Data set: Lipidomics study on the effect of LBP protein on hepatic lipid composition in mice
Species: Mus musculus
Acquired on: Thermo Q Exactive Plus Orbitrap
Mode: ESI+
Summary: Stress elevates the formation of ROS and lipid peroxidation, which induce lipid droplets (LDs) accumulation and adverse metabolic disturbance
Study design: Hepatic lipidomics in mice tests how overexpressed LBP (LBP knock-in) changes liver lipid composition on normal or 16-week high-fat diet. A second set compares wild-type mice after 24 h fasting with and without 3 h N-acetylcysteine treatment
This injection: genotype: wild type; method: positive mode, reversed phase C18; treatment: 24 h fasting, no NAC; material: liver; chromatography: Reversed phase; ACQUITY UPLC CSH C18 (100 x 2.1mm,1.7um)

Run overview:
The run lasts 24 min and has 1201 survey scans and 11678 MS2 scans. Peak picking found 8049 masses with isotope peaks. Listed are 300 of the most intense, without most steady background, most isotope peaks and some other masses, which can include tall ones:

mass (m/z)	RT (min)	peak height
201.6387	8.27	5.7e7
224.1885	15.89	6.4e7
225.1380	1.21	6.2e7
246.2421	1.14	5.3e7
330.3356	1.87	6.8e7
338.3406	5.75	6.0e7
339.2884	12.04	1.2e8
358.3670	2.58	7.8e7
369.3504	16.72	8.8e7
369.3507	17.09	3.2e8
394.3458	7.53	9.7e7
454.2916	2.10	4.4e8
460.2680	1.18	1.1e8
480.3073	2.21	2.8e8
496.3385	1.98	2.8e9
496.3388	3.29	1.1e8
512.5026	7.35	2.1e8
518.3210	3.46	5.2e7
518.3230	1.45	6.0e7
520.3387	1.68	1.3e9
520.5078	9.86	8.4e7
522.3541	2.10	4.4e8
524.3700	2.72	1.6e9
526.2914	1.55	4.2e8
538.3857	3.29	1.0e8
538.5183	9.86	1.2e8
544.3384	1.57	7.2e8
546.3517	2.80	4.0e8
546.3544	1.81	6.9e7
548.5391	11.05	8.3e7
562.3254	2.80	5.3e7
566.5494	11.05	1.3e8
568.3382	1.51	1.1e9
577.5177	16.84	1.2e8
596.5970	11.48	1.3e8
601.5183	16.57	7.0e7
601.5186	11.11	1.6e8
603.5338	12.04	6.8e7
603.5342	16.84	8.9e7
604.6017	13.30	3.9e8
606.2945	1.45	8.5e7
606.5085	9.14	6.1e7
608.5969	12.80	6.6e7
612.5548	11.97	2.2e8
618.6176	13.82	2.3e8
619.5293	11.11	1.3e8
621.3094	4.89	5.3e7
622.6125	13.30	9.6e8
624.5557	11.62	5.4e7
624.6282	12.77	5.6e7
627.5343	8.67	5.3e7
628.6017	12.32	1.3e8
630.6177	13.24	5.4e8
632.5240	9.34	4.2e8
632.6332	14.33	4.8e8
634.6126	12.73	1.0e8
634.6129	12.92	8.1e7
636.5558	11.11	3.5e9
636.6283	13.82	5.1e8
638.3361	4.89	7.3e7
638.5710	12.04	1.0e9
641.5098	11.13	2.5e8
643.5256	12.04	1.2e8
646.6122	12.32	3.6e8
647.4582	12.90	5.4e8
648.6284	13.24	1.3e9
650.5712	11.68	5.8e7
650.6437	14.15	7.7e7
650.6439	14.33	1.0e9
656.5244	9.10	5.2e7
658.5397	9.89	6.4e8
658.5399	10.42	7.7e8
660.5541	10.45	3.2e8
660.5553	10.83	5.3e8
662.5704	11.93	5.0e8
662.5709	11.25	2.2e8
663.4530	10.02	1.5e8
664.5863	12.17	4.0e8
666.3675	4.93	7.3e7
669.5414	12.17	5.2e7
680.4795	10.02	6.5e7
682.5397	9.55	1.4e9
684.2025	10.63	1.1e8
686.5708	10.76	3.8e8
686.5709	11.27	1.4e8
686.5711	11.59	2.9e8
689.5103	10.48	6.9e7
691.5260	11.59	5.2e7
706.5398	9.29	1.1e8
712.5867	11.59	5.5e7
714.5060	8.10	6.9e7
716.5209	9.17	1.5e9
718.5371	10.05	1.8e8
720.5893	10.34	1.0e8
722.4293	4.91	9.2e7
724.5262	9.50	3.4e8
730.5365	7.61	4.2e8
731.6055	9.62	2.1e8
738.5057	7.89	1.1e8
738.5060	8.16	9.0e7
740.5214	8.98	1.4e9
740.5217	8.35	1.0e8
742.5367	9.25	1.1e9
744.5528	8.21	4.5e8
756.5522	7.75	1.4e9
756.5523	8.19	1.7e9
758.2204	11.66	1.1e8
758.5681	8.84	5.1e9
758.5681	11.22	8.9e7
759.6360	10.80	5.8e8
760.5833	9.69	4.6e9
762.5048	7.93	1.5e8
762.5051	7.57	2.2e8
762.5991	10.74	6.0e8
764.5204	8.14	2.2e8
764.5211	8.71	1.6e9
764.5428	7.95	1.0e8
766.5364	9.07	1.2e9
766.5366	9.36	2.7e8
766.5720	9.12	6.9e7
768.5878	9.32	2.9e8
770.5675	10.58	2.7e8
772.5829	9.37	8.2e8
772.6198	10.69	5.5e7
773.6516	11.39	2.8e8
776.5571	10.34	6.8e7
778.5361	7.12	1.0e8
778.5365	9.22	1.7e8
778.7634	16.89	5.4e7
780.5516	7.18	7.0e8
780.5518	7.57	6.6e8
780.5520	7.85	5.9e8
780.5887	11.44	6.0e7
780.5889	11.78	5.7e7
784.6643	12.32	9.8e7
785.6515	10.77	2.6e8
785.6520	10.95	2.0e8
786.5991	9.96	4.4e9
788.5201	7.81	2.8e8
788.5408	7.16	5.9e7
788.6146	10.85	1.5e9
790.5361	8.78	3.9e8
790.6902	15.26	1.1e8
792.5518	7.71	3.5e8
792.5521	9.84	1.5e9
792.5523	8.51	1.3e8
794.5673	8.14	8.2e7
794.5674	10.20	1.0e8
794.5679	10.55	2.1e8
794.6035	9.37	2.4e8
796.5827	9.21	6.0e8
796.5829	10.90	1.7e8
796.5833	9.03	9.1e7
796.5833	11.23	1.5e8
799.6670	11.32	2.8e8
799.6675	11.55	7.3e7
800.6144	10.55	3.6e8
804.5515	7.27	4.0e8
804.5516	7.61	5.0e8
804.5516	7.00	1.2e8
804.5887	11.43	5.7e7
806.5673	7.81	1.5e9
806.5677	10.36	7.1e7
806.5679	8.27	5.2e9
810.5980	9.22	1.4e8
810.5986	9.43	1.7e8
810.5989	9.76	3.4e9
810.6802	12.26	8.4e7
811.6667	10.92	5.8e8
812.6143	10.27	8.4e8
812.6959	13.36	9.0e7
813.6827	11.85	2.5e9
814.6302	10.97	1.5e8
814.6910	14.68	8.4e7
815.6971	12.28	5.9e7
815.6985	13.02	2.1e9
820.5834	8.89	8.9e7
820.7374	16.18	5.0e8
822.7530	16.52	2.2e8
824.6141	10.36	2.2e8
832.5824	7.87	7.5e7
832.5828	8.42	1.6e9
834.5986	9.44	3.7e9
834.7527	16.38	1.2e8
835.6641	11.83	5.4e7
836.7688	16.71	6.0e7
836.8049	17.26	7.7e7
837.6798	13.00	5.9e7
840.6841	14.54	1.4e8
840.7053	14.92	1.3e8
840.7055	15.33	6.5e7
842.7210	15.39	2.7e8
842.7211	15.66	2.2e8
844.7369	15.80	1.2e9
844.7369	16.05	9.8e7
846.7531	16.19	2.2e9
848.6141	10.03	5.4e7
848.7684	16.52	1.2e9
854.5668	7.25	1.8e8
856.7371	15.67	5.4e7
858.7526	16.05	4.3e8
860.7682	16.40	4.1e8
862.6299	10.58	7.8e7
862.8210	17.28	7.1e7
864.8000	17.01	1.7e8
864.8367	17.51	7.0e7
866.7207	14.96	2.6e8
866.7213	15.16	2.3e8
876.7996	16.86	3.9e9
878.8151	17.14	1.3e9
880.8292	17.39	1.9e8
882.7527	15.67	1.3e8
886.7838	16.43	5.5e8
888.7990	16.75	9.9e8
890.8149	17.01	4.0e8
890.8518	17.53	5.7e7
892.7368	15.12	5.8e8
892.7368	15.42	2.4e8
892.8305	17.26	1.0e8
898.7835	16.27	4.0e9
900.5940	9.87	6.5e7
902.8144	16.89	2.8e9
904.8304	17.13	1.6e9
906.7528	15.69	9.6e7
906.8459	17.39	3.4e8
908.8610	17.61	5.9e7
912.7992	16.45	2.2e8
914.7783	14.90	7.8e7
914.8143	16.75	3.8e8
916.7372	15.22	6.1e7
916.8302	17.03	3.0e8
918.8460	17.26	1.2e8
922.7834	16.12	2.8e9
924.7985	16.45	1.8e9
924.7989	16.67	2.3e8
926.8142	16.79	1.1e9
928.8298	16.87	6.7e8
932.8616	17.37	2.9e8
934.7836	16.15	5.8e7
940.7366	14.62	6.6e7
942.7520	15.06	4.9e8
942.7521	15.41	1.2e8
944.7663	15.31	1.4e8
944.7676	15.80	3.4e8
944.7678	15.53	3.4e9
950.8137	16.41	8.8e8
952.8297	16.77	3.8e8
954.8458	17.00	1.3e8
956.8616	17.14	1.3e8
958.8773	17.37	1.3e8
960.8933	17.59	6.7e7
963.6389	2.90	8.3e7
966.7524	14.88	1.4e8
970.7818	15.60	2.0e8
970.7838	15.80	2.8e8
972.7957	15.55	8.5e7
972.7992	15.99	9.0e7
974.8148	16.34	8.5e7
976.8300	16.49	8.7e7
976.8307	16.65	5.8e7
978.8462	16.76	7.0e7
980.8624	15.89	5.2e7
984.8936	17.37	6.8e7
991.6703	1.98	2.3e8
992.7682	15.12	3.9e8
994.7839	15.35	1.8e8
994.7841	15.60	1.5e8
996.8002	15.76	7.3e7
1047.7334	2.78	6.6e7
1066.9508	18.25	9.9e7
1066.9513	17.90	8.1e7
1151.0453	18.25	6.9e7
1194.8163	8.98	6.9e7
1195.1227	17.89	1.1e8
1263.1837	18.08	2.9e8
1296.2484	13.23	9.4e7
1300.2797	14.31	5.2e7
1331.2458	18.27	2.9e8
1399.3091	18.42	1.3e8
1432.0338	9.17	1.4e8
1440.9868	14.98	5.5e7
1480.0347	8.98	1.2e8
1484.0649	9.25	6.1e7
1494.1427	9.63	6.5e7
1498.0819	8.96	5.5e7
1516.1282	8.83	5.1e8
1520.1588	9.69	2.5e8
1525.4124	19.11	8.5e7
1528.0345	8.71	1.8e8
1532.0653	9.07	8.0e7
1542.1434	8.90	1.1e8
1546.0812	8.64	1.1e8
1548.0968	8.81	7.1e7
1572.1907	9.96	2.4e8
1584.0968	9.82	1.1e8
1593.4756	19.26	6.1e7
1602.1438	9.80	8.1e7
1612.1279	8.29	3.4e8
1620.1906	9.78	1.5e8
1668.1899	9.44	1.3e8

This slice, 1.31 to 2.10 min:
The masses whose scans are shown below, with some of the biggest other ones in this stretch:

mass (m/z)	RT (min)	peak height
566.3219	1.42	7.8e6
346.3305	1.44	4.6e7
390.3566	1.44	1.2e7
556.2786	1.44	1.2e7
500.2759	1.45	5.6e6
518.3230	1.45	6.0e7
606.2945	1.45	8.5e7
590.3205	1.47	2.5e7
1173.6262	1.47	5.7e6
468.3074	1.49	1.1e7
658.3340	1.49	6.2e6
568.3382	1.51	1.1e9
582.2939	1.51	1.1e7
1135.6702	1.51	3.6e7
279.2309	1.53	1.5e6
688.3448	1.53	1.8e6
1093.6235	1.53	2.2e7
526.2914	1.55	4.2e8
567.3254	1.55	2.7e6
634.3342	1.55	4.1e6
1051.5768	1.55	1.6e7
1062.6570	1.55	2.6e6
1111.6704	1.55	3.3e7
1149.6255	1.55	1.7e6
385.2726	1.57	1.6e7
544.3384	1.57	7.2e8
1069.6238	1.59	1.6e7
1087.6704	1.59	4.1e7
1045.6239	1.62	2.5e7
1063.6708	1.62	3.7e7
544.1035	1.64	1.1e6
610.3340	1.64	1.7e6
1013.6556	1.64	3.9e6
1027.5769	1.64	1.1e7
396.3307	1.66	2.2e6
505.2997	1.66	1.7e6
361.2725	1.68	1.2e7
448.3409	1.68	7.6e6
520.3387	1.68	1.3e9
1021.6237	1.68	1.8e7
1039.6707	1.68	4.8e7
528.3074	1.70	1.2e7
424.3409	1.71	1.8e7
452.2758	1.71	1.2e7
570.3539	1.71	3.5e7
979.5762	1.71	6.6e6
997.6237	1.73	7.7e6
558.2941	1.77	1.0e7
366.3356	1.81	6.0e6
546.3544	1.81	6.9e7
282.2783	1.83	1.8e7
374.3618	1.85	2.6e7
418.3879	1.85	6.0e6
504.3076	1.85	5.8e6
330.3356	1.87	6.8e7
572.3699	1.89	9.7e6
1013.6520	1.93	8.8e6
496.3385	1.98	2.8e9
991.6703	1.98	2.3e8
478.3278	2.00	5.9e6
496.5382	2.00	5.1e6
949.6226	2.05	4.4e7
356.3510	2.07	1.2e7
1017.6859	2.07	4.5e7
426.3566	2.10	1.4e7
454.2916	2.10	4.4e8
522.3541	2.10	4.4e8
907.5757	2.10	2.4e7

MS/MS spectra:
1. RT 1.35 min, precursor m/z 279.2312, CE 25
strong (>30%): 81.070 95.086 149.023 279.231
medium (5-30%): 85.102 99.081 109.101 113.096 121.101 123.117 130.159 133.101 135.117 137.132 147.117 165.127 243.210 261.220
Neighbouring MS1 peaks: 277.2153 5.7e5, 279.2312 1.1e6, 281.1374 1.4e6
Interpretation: Ion formula C18H31O2+; adduct and structure open.
Peaks: m/z 279.231 C18H31O2+ (precursor); m/z 243.210 C18H27+ (2 H2O lost); m/z 165.127 C11H17O+; m/z 147.117 C11H15+; m/z 137.132 C10H17+; m/z 135.117 C10H15+; m/z 133.101 C10H13+; m/z 123.117 C9H15+; m/z 121.101 C9H13+; m/z 113.096 C7H13O+; m/z 109.101 C8H13+; m/z 99.081 C6H11O+; m/z 95.086 C7H11+; m/z 85.102 C6H13+; m/z 81.070 C6H9+

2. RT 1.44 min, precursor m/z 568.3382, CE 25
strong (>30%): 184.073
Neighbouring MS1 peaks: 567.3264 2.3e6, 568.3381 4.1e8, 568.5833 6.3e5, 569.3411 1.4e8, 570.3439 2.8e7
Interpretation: LPC 22:6, C30H50NO7P, [M+H]+ (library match).
Peaks: m/z 184.073 C5H15NO4P+

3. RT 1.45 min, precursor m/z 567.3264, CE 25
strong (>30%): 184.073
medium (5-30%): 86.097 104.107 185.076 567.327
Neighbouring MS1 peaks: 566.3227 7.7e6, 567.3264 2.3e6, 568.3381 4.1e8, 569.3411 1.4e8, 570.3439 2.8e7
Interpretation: Formula candidates: C29H47N2O9+ 0.59. Top candidate: [M+H]+ of C29H46N2O9. Assuming C29H47N2O9+: fragments: 104.107 C5H14NO+, 86.097 C5H12N+.

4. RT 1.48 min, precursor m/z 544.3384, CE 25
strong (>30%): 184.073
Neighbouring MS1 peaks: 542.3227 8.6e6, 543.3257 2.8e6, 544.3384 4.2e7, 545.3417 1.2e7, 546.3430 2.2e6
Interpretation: Ion C28H51NO7P+, likely [M+H]+ of C28H50NO7P; structure open. Class: Glycerophospholipids.
Peaks: m/z 184.073 C5H15NO4P+

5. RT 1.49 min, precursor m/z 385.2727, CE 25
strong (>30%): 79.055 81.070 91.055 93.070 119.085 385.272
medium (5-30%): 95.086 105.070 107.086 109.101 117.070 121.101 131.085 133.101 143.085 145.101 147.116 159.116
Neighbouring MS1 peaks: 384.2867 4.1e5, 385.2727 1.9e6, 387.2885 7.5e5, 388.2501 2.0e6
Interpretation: Ion formula C25H37O3+; adduct and structure open.
Peaks: m/z 385.272 C25H37O3+ (precursor); m/z 159.116 C12H15+; m/z 147.116 C11H15+; m/z 145.101 C11H13+; m/z 143.085 C11H11+; m/z 133.101 C10H13+; m/z 131.085 C10H11+; m/z 121.101 C9H13+; m/z 119.085 C9H11+; m/z 117.070 C9H9+; m/z 109.101 C8H13+; m/z 107.086 C8H11+; m/z 105.070 C8H9+; m/z 95.086 C7H11+; m/z 93.070 C7H9+; m/z 91.055 C7H7+; m/z 81.070 C6H9+; m/z 79.055 C6H7+

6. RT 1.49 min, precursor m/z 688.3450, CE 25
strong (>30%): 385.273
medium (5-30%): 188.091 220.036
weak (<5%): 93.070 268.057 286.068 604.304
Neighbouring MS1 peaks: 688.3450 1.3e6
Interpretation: Best ion formula, uncertain: C33H55NO12P+.
Peaks: m/z 604.304 C32H47NO8P+; m/z 220.036 C7H11NO5P+; m/z 188.091 C8H14NO4+; m/z 93.070 C7H9+
Possible structures for C33H54NO12P [M+H]+ (probability): CCC=CCC=CCC=CCC=CCC=CCC=CCCC(=O)OC(CO)COP(=O)(O)OCCNCC1(O)OCC(O)C(O)C1O: 33%; CCC=CCC=CCC=CCC=CCC=CCC=CCCC(=O)OCC(O)COP(=O)(O)OCCNCC1(O)OCC(O)C(O)C1O: 14%; other: 53%

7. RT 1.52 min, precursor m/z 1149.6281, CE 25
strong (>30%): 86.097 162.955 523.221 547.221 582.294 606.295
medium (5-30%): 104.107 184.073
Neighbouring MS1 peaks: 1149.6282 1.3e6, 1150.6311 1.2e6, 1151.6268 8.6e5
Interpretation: Small ions: 104.107 C5H14NO+, 86.097 C5H12N+.

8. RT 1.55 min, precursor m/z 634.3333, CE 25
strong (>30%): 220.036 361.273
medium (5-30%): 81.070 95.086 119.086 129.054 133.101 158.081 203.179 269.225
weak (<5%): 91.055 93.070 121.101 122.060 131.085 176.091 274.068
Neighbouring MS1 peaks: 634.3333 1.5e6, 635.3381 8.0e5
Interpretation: Best ion formula, uncertain: C30H53NO11P+.

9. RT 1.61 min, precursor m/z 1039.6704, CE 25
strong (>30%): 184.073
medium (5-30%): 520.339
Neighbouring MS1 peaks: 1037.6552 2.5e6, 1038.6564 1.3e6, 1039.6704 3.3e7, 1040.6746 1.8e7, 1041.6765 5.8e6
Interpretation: Best ion formula, uncertain: C52H101N2O14P2+. Class: Glycerophospholipids.
Peaks: m/z 184.073 C5H15NO4P+

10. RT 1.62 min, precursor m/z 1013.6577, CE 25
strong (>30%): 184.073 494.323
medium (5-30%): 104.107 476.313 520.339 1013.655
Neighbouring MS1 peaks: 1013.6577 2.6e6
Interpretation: Best ion formula, uncertain: C48H100N2NaO14P2+. This ion alone may not settle the call.
Peaks: m/z 1013.655 C48H100N2NaO14P2+ (precursor); m/z 104.107 C5H14NO+

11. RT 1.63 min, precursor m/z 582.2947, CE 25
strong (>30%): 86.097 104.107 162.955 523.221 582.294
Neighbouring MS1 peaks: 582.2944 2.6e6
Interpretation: Elutes with scan 4, and the two masses fit one molecule, C28H50NO7P, as [M+H]+ there and [M+K]+ here. So this ion is probably C28H50KNO7P+.
Peaks: m/z 582.294 C28H50KNO7P+ (precursor); m/z 523.221 C25H41KO7P+ (C3H9N lost); m/z 162.955 C2H5KO4P+; m/z 104.107 C5H14NO+; m/z 86.097 C5H12N+

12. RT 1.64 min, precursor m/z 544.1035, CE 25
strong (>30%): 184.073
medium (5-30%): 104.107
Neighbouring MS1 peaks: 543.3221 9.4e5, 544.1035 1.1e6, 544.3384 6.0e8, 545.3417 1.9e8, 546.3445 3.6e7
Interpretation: Small ions: 104.107 C5H14NO+. Formula candidates: C23H23NNaO13+ 0.22. The spectrum may be mixed.

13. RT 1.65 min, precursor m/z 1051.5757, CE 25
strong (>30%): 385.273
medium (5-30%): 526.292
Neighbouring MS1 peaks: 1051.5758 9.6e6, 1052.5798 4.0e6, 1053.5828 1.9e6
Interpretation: Best ion formula, uncertain: C54H89N2O14P2+. Class: Glycerophospholipids.
Peaks: m/z 385.273 C18H42O6P+

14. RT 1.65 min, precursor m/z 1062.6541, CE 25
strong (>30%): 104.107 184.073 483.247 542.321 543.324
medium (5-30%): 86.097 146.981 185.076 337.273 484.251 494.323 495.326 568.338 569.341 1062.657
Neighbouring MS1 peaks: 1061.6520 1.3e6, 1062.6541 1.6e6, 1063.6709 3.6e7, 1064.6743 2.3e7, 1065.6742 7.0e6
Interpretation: Best ion formula, uncertain: C52H100N2NaO14P2+. The selected precursor is its M+1 isotope peak.

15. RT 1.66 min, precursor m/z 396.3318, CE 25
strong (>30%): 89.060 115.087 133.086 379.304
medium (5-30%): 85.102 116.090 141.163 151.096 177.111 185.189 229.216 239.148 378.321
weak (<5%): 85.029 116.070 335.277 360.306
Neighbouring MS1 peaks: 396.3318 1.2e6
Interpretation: [M+NH4]+ of C20H42O6; a weak lead is 2-[2-[2-[2-(2-decoxyethoxy)ethoxy]ethoxy]ethoxy]ethanol, CCCCCCCCCCOCCOCCOCCOCCOCCO or something close to it. Class: Organooxygen compounds. A better scan would help confirm this.
Peaks: m/z 378.321 C20H44NO5+ (H2O lost); m/z 151.096 C6H15O4+; m/z 141.163 C10H21+; m/z 133.086 C6H13O3+; m/z 89.060 C4H9O2+; m/z 85.102 C6H13+; m/z 85.029 C4H5O2+
Possible structures for C20H42O6 [M+NH4]+ (probability): 2-[2-[2-[2-(2-decoxyethoxy)ethoxy]ethoxy]ethoxy]ethanol, CCCCCCCCCCOCCOCCOCCOCCOCCO: 37%; CCCCCCC(C)CCOCCOCCOCCOCCOCCO: 5%; other: 58%

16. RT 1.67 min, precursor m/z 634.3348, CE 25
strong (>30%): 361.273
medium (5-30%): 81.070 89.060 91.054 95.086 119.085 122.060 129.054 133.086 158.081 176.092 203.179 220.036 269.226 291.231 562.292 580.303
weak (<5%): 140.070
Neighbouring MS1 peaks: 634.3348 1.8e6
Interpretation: Best ion formula, uncertain: C30H53NO11P+.

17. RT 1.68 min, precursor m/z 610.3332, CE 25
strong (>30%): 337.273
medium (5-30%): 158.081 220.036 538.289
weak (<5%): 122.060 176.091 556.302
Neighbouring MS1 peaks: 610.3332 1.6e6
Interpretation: Formula candidates: C33H49NNaO8+ 0.08.

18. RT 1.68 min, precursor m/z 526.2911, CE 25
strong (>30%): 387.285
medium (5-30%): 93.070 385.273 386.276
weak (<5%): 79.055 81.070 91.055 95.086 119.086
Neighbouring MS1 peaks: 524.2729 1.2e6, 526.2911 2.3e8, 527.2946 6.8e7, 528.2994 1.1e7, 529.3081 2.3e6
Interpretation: Ion formula C27H45NO7P+; adduct and structure open. A better scan would help confirm this.

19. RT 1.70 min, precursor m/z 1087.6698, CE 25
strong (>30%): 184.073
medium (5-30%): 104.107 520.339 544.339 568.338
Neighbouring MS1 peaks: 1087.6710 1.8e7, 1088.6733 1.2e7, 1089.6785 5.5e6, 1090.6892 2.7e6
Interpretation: This mass peaks at the same time as that of scan 4, and together they fit one molecule, C28H50NO7P, as [M+H]+ there and [2M+H]+ here. That would make the ion C56H101N2O14P2+.
Peaks: m/z 184.073 C5H15NO4P+; m/z 104.107 C5H14NO+

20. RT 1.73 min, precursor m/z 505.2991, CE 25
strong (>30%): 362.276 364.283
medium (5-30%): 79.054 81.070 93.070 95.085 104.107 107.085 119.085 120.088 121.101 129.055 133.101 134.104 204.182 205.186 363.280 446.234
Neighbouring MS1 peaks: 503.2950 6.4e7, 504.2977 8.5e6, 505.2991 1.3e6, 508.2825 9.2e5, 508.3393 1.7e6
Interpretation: Losses from the precursor: C2H8NO4P to 364.283. Small ions: 121.101 C9H13+, 119.085 C9H11+, 107.085 C8H11+, 104.107 C5H14NO+, 95.085 C7H11+, 93.070 C7H9+, 81.070 C6H9+, 79.054 C6H7+.

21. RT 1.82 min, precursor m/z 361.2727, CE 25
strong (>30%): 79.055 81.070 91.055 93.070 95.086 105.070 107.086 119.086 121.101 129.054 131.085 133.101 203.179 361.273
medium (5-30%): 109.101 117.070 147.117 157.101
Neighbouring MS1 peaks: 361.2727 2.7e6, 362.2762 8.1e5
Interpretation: Ion formula C23H37O3+; adduct and structure open.
Peaks: m/z 361.273 C23H37O3+ (precursor); m/z 203.179 C15H23+; m/z 157.101 C12H13+; m/z 147.117 C11H15+; m/z 133.101 C10H13+; m/z 131.085 C10H11+; m/z 129.054 C6H9O3+; m/z 121.101 C9H13+; m/z 119.086 C9H11+; m/z 117.070 C9H9+; m/z 109.101 C8H13+; m/z 107.086 C8H11+; m/z 105.070 C8H9+; m/z 95.086 C7H11+; m/z 93.070 C7H9+; m/z 91.055 C7H7+; m/z 81.070 C6H9+; m/z 79.055 C6H7+

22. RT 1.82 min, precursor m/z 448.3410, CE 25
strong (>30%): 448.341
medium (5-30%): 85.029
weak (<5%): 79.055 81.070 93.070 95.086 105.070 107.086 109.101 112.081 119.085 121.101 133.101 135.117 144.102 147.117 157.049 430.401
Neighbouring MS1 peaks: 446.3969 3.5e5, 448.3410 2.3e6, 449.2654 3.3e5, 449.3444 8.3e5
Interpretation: Lipid: CAR 20:4 (C27H45NO4, [M+H]+).
Peaks: m/z 448.341 C27H46NO4+ (precursor); m/z 157.049 C7H9O4+; m/z 147.117 C11H15+; m/z 144.102 C7H14NO2+; m/z 135.117 C10H15+; m/z 133.101 C10H13+; m/z 121.101 C9H13+; m/z 119.085 C9H11+; m/z 109.101 C8H13+; m/z 107.086 C8H11+; m/z 105.070 C8H9+; m/z 95.086 C7H11+; m/z 93.070 C7H9+; m/z 85.029 C4H5O2+; m/z 81.070 C6H9+; m/z 79.055 C6H7+

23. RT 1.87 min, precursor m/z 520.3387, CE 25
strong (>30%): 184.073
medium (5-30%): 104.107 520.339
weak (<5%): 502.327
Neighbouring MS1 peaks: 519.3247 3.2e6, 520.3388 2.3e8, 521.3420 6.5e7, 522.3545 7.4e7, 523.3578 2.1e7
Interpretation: Lipid: LPC 18:2 (C26H50NO7P, [M+H]+).
Peaks: m/z 520.339 C26H51NO7P+ (precursor); m/z 184.073 C5H15NO4P+; m/z 104.107 C5H14NO+

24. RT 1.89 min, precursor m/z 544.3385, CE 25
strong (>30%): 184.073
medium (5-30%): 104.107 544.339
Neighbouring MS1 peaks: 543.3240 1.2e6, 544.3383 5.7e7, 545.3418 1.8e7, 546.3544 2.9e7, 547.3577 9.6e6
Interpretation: Probably LPC 20:4, C28H50NO7P, as [M+H]+.
Peaks: m/z 544.339 C28H51NO7P+ (precursor); m/z 184.073 C5H15NO4P+; m/z 104.107 C5H14NO+

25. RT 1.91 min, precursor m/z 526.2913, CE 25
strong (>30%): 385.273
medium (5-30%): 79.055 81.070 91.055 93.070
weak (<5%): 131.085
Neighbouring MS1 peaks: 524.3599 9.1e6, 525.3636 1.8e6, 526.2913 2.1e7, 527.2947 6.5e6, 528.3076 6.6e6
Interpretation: lysophosphatidylethanolamine; LPE 22:6; C27H44NO7P; [M+H]+.
Peaks: m/z 131.085 C10H11+; m/z 93.070 C7H9+; m/z 91.055 C7H7+; m/z 81.070 C6H9+; m/z 79.055 C6H7+

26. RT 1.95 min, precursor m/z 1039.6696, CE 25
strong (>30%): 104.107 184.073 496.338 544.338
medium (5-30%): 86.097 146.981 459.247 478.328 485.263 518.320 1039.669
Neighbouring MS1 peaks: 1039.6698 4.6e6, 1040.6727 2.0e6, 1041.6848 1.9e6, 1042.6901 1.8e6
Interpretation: Appears at about the same time as scan 23, and the two masses fit one molecule, C26H50NO7P, as [M+H]+ there and [2M+H]+ here. Probably LPC 18:2, C26H50NO7P, as [2M+H]+. This ion alone may not settle the call.
Peaks: m/z 1039.669 C52H101N2O14P2+ (precursor); m/z 478.328 C24H49NO6P+; m/z 184.073 C5H15NO4P+; m/z 104.107 C5H14NO+; m/z 86.097 C5H12N+

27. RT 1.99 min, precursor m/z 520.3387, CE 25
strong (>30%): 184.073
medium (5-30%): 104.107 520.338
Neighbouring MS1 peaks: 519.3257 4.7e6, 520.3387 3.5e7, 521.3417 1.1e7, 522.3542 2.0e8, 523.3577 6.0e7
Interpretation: lysophosphatidylcholine; LPC 18:2; C26H50NO7P; [M+H]+.
Peaks: m/z 520.338 C26H51NO7P+ (precursor); m/z 184.073 C5H15NO4P+; m/z 104.107 C5H14NO+

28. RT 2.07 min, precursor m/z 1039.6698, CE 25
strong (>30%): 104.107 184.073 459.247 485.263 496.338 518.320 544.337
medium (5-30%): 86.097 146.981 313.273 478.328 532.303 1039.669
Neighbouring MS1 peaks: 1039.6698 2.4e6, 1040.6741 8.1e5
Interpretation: Elutes with scan 23, and together they fit one molecule, C26H50NO7P, as [M+H]+ there and [2M+H]+ here. Probably LPC 18:2, C26H50NO7P, as [2M+H]+. This ion alone may not settle the call.
Peaks: m/z 1039.669 C52H101N2O14P2+ (precursor); m/z 478.328 C24H49NO6P+; m/z 313.273 C19H37O3+; m/z 184.073 C5H15NO4P+; m/z 104.107 C5H14NO+; m/z 86.097 C5H12N+

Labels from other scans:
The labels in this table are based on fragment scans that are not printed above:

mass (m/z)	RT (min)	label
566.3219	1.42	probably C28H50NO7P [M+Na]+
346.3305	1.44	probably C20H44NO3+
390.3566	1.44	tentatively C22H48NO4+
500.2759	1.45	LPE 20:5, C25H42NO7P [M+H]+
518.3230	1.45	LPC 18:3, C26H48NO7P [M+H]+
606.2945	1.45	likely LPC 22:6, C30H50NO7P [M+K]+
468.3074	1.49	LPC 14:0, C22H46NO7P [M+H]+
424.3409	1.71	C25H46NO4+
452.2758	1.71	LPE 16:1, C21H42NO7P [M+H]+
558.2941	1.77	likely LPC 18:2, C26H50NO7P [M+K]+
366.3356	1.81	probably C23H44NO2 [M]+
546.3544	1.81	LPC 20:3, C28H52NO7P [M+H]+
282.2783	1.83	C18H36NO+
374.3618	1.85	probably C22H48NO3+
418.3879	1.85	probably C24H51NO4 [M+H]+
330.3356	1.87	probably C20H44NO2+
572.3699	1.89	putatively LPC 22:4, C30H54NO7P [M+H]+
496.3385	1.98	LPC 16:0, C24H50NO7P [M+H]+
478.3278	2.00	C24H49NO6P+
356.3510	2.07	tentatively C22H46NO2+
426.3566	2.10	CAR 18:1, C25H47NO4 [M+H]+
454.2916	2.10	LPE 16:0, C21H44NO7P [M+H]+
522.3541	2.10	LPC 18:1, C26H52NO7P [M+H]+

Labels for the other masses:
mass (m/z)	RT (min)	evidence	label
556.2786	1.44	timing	probably [M+K]+ of the molecule that gives 518.3230 (LPC 18:3)
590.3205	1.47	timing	probably [M+Na]+ of the molecule that gives 568.3382 (putatively LPC 22:6)
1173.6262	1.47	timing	probably [2M+K]+ of the molecule that gives 568.3382 (putatively LPC 22:6)
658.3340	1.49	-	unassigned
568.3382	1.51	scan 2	putatively LPC 22:6, C30H50NO7P [M+H]+
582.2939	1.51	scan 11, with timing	probably [M+K]+ of the molecule that gives 544.3384 (likely LPC 20:4)
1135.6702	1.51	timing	probably [2M+H]+ of the molecule that gives 568.3382 (putatively LPC 22:6)
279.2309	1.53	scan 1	C18H31O2+
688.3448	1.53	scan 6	tentatively C33H55NO12P+
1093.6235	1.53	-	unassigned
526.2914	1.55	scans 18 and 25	LPE 22:6, C27H44NO7P [M+H]+
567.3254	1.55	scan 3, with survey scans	probably an isotope peak of 566.3219
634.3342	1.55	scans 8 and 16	tentatively C30H53NO11P+
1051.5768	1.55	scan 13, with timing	probably [2M+H]+ of the molecule that gives 526.2914 (LPE 22:6)
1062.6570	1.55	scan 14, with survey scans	probably an isotope peak of 1061.6538
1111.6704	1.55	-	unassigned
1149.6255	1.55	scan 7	unassigned
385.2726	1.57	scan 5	C25H37O3+
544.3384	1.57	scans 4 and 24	likely LPC 20:4, C28H50NO7P [M+H]+
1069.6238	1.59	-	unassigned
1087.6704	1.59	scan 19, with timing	probably [2M+H]+ of the molecule that gives 544.3384 (likely LPC 20:4)
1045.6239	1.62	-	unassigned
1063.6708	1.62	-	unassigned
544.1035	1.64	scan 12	unassigned
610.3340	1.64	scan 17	unassigned
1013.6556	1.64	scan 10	tentatively C48H100N2NaO14P2+
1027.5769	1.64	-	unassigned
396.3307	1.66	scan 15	tentatively 2-[2-[2-[2-(2-decoxyethoxy)ethoxy]ethoxy]ethoxy]ethanol or an isomer, C20H42O6 [M+NH4]+, usually a lab contaminant
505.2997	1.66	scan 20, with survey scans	probably an isotope peak of 502.2916
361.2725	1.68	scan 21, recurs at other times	C23H37O3+ (perhaps background, or a peak's tail)
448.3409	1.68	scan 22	CAR 20:4, C27H45NO4 [M+H]+
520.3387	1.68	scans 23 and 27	LPC 18:2, C26H50NO7P [M+H]+
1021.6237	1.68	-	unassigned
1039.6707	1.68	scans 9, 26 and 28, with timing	probably [2M+H]+ of the molecule that gives 520.3387 (LPC 18:2)
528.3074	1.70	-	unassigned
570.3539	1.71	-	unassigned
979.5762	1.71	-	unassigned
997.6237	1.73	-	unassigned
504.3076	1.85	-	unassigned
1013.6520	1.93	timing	probably [2M+Na]+ of the molecule that gives 496.3385 (LPC 16:0)
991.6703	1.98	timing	probably [2M+H]+ of the molecule that gives 496.3385 (LPC 16:0)
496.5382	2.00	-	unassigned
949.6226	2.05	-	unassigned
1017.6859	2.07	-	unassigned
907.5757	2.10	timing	probably [2M+H]+ of the molecule that gives 454.2916 (LPE 16:0)

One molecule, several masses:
- At 1.45 min, 2 masses probably come from one molecule, LPC 18:3 (C26H48NO7P): 518.3230 [M+H]+ and 556.2786 [M+K]+.
- At 1.51 min, 4 masses probably come from one molecule, putatively LPC 22:6 (C30H50NO7P): 568.3382 [M+H]+, 590.3205 [M+Na]+, 1135.6702 [2M+H]+ and 1173.6262 [2M+K]+.
- At 1.55 min, 2 masses probably come from one molecule, LPE 22:6 (C27H44NO7P): 526.2914 [M+H]+ and 1051.5768 [2M+H]+.
- At 1.57 min, 3 masses probably come from one molecule, likely LPC 20:4 (C28H50NO7P): 544.3384 [M+H]+, 582.2939 [M+K]+ and 1087.6704 [2M+H]+.
- At 1.68 min, 2 masses probably come from one molecule, LPC 18:2 (C26H50NO7P): 520.3387 [M+H]+ and 1039.6707 [2M+H]+.
- At 1.98 min, 3 masses probably come from one molecule, LPC 16:0 (C24H50NO7P): 496.3385 [M+H]+, 991.6703 [2M+H]+ and 1013.6520 [2M+Na]+.
- At 2.10 min, 2 masses probably come from one molecule, LPE 16:0 (C21H44NO7P): 454.2916 [M+H]+ and 907.5757 [2M+H]+.